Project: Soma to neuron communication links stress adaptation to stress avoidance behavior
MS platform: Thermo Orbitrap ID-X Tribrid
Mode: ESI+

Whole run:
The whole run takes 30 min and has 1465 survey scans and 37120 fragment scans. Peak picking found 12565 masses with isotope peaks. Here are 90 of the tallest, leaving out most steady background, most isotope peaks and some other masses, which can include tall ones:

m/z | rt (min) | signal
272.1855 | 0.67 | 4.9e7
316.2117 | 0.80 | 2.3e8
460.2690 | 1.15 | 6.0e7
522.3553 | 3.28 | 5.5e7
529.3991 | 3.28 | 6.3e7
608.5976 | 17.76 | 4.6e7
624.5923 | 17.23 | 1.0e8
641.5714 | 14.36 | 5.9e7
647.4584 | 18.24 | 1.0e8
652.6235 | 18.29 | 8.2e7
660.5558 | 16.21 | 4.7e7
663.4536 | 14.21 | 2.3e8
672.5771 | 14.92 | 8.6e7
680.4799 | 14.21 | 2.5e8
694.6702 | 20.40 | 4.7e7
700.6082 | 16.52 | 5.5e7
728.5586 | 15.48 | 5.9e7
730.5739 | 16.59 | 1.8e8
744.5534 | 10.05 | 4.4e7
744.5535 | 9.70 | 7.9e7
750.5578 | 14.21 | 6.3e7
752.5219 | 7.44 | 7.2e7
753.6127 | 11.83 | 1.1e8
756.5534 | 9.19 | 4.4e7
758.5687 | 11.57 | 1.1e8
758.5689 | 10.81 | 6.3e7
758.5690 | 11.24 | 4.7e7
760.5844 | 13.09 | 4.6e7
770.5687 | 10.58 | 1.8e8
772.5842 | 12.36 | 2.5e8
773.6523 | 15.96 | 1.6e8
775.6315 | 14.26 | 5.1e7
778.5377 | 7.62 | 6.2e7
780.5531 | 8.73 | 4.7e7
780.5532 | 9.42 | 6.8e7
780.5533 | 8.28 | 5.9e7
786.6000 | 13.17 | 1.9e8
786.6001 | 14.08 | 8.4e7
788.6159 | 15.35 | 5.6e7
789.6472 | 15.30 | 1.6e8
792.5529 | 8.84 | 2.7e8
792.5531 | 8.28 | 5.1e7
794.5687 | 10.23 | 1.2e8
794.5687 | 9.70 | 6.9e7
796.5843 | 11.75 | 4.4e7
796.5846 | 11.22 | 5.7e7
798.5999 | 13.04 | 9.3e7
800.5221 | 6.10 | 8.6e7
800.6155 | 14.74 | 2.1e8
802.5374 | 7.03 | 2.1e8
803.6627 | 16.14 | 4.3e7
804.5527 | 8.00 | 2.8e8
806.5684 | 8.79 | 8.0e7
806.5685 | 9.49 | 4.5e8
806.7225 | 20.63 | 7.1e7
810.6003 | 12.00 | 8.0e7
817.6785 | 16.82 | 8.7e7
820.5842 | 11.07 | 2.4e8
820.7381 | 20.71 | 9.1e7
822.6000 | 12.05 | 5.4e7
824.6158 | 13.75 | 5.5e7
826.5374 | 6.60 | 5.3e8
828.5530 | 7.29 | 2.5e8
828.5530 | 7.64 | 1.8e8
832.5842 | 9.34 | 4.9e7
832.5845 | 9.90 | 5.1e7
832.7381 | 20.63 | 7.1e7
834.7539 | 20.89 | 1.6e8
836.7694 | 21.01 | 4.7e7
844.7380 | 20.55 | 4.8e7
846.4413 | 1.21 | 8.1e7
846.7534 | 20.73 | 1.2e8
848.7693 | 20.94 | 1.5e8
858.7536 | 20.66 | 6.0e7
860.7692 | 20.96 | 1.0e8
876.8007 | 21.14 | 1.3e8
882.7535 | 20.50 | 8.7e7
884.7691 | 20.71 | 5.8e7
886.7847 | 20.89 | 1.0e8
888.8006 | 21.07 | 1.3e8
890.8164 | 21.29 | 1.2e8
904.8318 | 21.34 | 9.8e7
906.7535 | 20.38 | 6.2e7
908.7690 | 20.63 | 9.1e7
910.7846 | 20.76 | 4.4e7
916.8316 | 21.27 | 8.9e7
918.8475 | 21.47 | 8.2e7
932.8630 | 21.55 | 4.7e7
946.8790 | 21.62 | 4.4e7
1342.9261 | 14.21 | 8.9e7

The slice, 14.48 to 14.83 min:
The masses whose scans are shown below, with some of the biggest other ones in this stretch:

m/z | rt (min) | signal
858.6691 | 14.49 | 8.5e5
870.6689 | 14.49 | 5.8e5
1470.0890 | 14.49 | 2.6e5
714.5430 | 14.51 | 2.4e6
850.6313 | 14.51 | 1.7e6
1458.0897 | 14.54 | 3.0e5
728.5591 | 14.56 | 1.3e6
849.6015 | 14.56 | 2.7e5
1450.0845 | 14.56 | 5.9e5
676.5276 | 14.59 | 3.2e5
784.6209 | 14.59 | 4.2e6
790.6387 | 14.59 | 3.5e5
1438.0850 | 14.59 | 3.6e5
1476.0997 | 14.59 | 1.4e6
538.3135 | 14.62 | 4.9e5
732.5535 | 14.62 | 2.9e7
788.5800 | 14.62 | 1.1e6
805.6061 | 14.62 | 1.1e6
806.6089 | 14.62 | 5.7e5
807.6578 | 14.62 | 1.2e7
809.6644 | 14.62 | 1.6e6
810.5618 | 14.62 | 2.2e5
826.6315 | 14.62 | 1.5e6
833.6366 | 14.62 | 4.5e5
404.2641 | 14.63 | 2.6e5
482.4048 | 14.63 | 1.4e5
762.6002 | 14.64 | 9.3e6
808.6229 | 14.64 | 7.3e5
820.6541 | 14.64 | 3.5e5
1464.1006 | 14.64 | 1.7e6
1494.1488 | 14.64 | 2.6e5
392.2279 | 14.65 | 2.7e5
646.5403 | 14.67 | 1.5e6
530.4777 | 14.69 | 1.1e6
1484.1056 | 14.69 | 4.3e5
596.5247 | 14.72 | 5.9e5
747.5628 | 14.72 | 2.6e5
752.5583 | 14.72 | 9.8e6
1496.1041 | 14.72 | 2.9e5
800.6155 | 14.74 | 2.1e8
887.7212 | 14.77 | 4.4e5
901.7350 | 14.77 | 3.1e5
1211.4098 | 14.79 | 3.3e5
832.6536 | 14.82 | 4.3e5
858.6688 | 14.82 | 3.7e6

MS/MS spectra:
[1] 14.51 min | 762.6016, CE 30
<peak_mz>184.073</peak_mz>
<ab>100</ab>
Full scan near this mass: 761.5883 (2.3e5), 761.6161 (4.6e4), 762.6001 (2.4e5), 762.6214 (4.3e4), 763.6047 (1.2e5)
Lipid: PC 34:0 (C42H84NO8P, [M+H]+).
Peak assignments:
- 184.073 C5H15NO4P+

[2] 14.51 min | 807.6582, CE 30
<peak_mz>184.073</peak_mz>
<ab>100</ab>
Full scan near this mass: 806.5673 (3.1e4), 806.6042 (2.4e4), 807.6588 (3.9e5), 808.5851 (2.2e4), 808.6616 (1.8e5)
The ion is C44H92N2O8P+.
Peak assignments:
- 184.073 C5H15NO4P+

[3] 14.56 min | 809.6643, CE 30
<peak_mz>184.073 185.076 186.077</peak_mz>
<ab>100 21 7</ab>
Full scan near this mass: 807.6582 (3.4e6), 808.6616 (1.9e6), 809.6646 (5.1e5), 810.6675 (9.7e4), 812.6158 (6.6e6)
Ion formula probably C44H92N2O8P+. What was isolated is the M+2 isotope of that ion.

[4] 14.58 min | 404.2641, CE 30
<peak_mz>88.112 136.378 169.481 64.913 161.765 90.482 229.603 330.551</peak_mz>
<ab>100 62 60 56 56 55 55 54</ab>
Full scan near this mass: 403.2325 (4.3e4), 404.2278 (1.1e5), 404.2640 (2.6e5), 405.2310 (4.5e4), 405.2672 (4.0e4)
Ion formula probably C20H38NO7+. This ion alone may not settle the call. Much of the strong signal is not assigned to this ion.

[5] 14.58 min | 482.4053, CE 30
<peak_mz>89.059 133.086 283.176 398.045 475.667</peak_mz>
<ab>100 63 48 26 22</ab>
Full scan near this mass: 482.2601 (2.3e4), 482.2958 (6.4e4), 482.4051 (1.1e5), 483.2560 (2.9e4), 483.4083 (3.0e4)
Ion C25H56NO7+, likely [M+NH4]+ of C25H52O7; structure open. A better scan would help confirm this.
Possible structures for C25H52O7 [M+NH4]+ (probability):
- CCCCCCCCCCCCCOCCOCCOCCOCCOCCOCCO, p=25%
- CCCCCCCCCCCC(C)OCCOCCOCCOCCOCCOCCO (in silico), p=5%
- other, p=70%

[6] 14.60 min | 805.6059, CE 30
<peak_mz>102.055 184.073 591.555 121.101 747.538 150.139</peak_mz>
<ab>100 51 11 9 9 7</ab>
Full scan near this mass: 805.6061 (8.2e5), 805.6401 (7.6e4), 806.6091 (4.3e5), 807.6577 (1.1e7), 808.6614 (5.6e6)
Ion formula probably C43H86N2O9P+. This ion alone may not settle the call.
Peak assignments:
- 102.055 C4H8NO2+
- 121.101 C9H13+
- 184.073 C5H15NO4P+

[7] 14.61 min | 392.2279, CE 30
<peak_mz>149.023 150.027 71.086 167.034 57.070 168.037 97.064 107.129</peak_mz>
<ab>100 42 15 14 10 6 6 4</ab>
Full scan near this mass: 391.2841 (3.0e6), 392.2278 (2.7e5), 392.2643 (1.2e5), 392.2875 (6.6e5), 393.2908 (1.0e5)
Ion formula probably C18H34NO8+. This spectrum alone may not be enough to confirm it. The spectrum may be mixed.
Peak assignments:
- 57.070 C4H9+
- 71.086 C5H11+
- 97.064 C6H9O+
- 149.023 C8H5O3+
- 167.034 C8H7O4+

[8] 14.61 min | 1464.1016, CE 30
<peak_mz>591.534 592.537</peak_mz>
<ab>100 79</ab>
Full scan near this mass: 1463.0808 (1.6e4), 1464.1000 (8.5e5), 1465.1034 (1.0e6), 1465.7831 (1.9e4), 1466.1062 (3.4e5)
Ion formula probably C80H157N2O16P2+. This ion alone may not settle the call. Much of the strong signal is not assigned to this ion.

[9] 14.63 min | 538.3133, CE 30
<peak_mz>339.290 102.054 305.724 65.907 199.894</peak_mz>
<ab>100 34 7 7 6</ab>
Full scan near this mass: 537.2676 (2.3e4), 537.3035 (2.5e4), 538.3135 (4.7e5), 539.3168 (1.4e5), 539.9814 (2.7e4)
Ion formula probably C25H49NO9P+.
Peak assignments:
- 102.054 C4H8NO2+
- 339.290 C21H39O3+

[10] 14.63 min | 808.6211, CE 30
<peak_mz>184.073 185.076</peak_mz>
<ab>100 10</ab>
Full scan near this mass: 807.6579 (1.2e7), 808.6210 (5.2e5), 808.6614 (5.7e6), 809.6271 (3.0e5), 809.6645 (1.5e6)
Ion formula probably C47H87NO7P+. The spectrum may be mixed.
Peak assignments:
- 184.073 C5H15NO4P+

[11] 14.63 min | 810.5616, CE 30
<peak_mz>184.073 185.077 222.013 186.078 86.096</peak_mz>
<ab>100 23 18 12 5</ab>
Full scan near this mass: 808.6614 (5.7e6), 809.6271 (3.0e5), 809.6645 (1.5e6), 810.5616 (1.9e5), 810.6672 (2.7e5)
Appears at about the same time as scan 6, and together they fit one molecule, C43H82NO9P, as [M+NH4]+ there and [M+Na]+ here. The ion is then C43H82NNaO9P+.
Peak assignments:
- 86.096 C5H12N+
- 222.013 C4H10NNaO6P+

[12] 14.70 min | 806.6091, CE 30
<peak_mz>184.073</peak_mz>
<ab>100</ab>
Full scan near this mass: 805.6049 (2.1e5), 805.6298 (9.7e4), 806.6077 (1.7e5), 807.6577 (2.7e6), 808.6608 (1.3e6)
Ion C47H85NO7P+, likely [M+H]+ of C47H84NO7P; structure open. Class: Glycerophospholipids.
Peak assignments:
- 184.073 C5H15NO4P+

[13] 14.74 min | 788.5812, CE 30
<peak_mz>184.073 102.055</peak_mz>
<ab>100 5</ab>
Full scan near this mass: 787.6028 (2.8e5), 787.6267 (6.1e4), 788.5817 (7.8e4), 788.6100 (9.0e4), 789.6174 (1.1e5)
Appears at about the same time as scan 6, and together they fit one molecule, C43H82NO9P, as [M+NH4]+ there and [M+H]+ here. The ion is then C43H83NO9P+.
Peak assignments:
- 102.055 C4H8NO2+
- 184.073 C5H15NO4P+

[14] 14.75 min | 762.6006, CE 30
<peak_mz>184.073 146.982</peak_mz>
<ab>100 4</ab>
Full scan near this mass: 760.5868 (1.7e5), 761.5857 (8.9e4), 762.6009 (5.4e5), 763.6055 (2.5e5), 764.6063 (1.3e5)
Ion C42H85NO8P+, likely [M+H]+ of C42H84NO8P; structure open. Class: Glycerophospholipids.
Peak assignments:
- 184.073 C5H15NO4P+

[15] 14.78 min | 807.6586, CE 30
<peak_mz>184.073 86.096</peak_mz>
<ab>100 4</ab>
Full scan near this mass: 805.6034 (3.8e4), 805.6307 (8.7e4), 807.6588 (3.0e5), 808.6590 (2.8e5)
The ion is C44H92N2O8P+. Class: Glycerophospholipids.
Peak assignments:
- 86.096 C5H12N+
- 184.073 C5H15NO4P+

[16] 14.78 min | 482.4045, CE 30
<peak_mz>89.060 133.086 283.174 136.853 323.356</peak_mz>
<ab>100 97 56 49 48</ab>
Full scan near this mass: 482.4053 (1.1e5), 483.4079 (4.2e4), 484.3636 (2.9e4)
Ion C25H56NO7+, likely [M+NH4]+ of C25H52O7; structure open. Class: Organooxygen compounds. A better scan would help confirm this.
Peak assignments:
- 283.174 C12H27O7+
Possible structures for C25H52O7 [M+NH4]+ (probability):
- CCCCCCCCCCCCCOCCOCCOCCOCCOCCOCCO, p=34%
- other, p=66%

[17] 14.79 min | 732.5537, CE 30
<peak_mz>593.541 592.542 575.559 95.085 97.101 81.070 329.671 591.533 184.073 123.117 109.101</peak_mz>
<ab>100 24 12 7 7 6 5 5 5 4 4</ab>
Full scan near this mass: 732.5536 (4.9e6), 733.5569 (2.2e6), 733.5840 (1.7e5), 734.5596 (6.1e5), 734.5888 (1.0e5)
Ion C40H79NO8P+, likely [M+H]+ of C40H78NO8P; structure open.
Peak assignments:
- 81.070 C6H9+
- 95.085 C7H11+
- 97.101 C7H13+
- 109.101 C8H13+
- 123.117 C9H15+
- 184.073 C5H15NO4P+
- 591.533 C38H71O4+
- 592.542 C34H75NO4P+

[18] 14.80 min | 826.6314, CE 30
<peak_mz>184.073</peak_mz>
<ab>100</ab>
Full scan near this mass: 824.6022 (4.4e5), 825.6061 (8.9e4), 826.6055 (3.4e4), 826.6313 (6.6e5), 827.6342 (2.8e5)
Ion C47H89NO8P+, likely [M+H]+ of C47H88NO8P; structure open. Class: Glycerophospholipids.
Peak assignments:
- 184.073 C5H15NO4P+

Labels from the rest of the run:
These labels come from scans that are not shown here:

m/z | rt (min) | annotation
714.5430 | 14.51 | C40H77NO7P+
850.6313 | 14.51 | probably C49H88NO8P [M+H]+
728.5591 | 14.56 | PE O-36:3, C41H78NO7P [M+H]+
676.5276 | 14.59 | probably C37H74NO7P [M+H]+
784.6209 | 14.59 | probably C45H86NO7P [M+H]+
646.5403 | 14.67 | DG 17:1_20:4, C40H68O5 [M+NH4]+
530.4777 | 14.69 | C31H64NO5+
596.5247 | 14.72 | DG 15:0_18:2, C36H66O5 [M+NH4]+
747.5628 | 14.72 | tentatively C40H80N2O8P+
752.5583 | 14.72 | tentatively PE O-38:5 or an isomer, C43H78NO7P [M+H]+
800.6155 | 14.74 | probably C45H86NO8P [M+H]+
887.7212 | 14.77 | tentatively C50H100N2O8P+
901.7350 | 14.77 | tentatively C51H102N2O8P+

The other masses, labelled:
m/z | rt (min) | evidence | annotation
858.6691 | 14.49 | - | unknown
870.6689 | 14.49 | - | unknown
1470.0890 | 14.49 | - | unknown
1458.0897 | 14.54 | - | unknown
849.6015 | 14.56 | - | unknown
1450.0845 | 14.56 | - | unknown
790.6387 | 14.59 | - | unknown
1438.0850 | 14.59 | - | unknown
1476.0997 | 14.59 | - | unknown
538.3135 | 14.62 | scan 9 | tentatively C25H49NO9P+
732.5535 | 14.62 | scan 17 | probably C40H78NO8P [M+H]+
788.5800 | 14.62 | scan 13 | tentatively C43H83NO9P+ (the spectrum may be mixed), which with 810.5618 and 805.6061 fits [M+H]+ of C43H82NO9P
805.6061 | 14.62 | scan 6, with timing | probably [M+NH4]+ of the molecule that gives 788.5800 (tentatively C43H82NO9P)
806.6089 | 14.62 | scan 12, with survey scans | probably an isotope peak of 805.6061, and not the ion that its scan alone suggests
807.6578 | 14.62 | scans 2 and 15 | C44H92N2O8P+
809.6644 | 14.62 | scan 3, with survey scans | probably an isotope peak of 807.6578
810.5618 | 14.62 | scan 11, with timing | probably [M+Na]+ of the molecule that gives 788.5800 (tentatively C43H82NO9P)
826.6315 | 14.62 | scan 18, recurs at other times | probably C47H88NO8P [M+H]+ (perhaps background, or a peak's tail)
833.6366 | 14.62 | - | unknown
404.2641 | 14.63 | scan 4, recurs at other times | tentatively C20H38NO7+ (the spectrum may be mixed) (perhaps background, or a peak's tail)
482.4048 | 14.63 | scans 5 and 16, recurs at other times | probably C25H52O7 [M+NH4]+ (perhaps background, or a peak's tail)
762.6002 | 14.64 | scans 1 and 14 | PC 34:0, C42H84NO8P [M+H]+
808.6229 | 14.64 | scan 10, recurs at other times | tentatively C47H87NO7P+ (the spectrum may be mixed) (perhaps background, or a peak's tail)
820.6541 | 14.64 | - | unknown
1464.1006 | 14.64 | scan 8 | tentatively C80H157N2O16P2+ (the spectrum may be mixed)
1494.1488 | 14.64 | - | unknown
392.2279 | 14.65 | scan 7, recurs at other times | tentatively C18H34NO8+ (the spectrum may be mixed) (perhaps background, or a peak's tail)
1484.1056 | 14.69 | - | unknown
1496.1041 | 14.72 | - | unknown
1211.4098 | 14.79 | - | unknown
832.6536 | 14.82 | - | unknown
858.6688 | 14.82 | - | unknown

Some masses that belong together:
- At 14.62 min, 3 masses probably come from one molecule, C43H82NO9P: 788.5800 [M+H]+, 810.5618 [M+Na]+ and 805.6061 [M+NH4]+.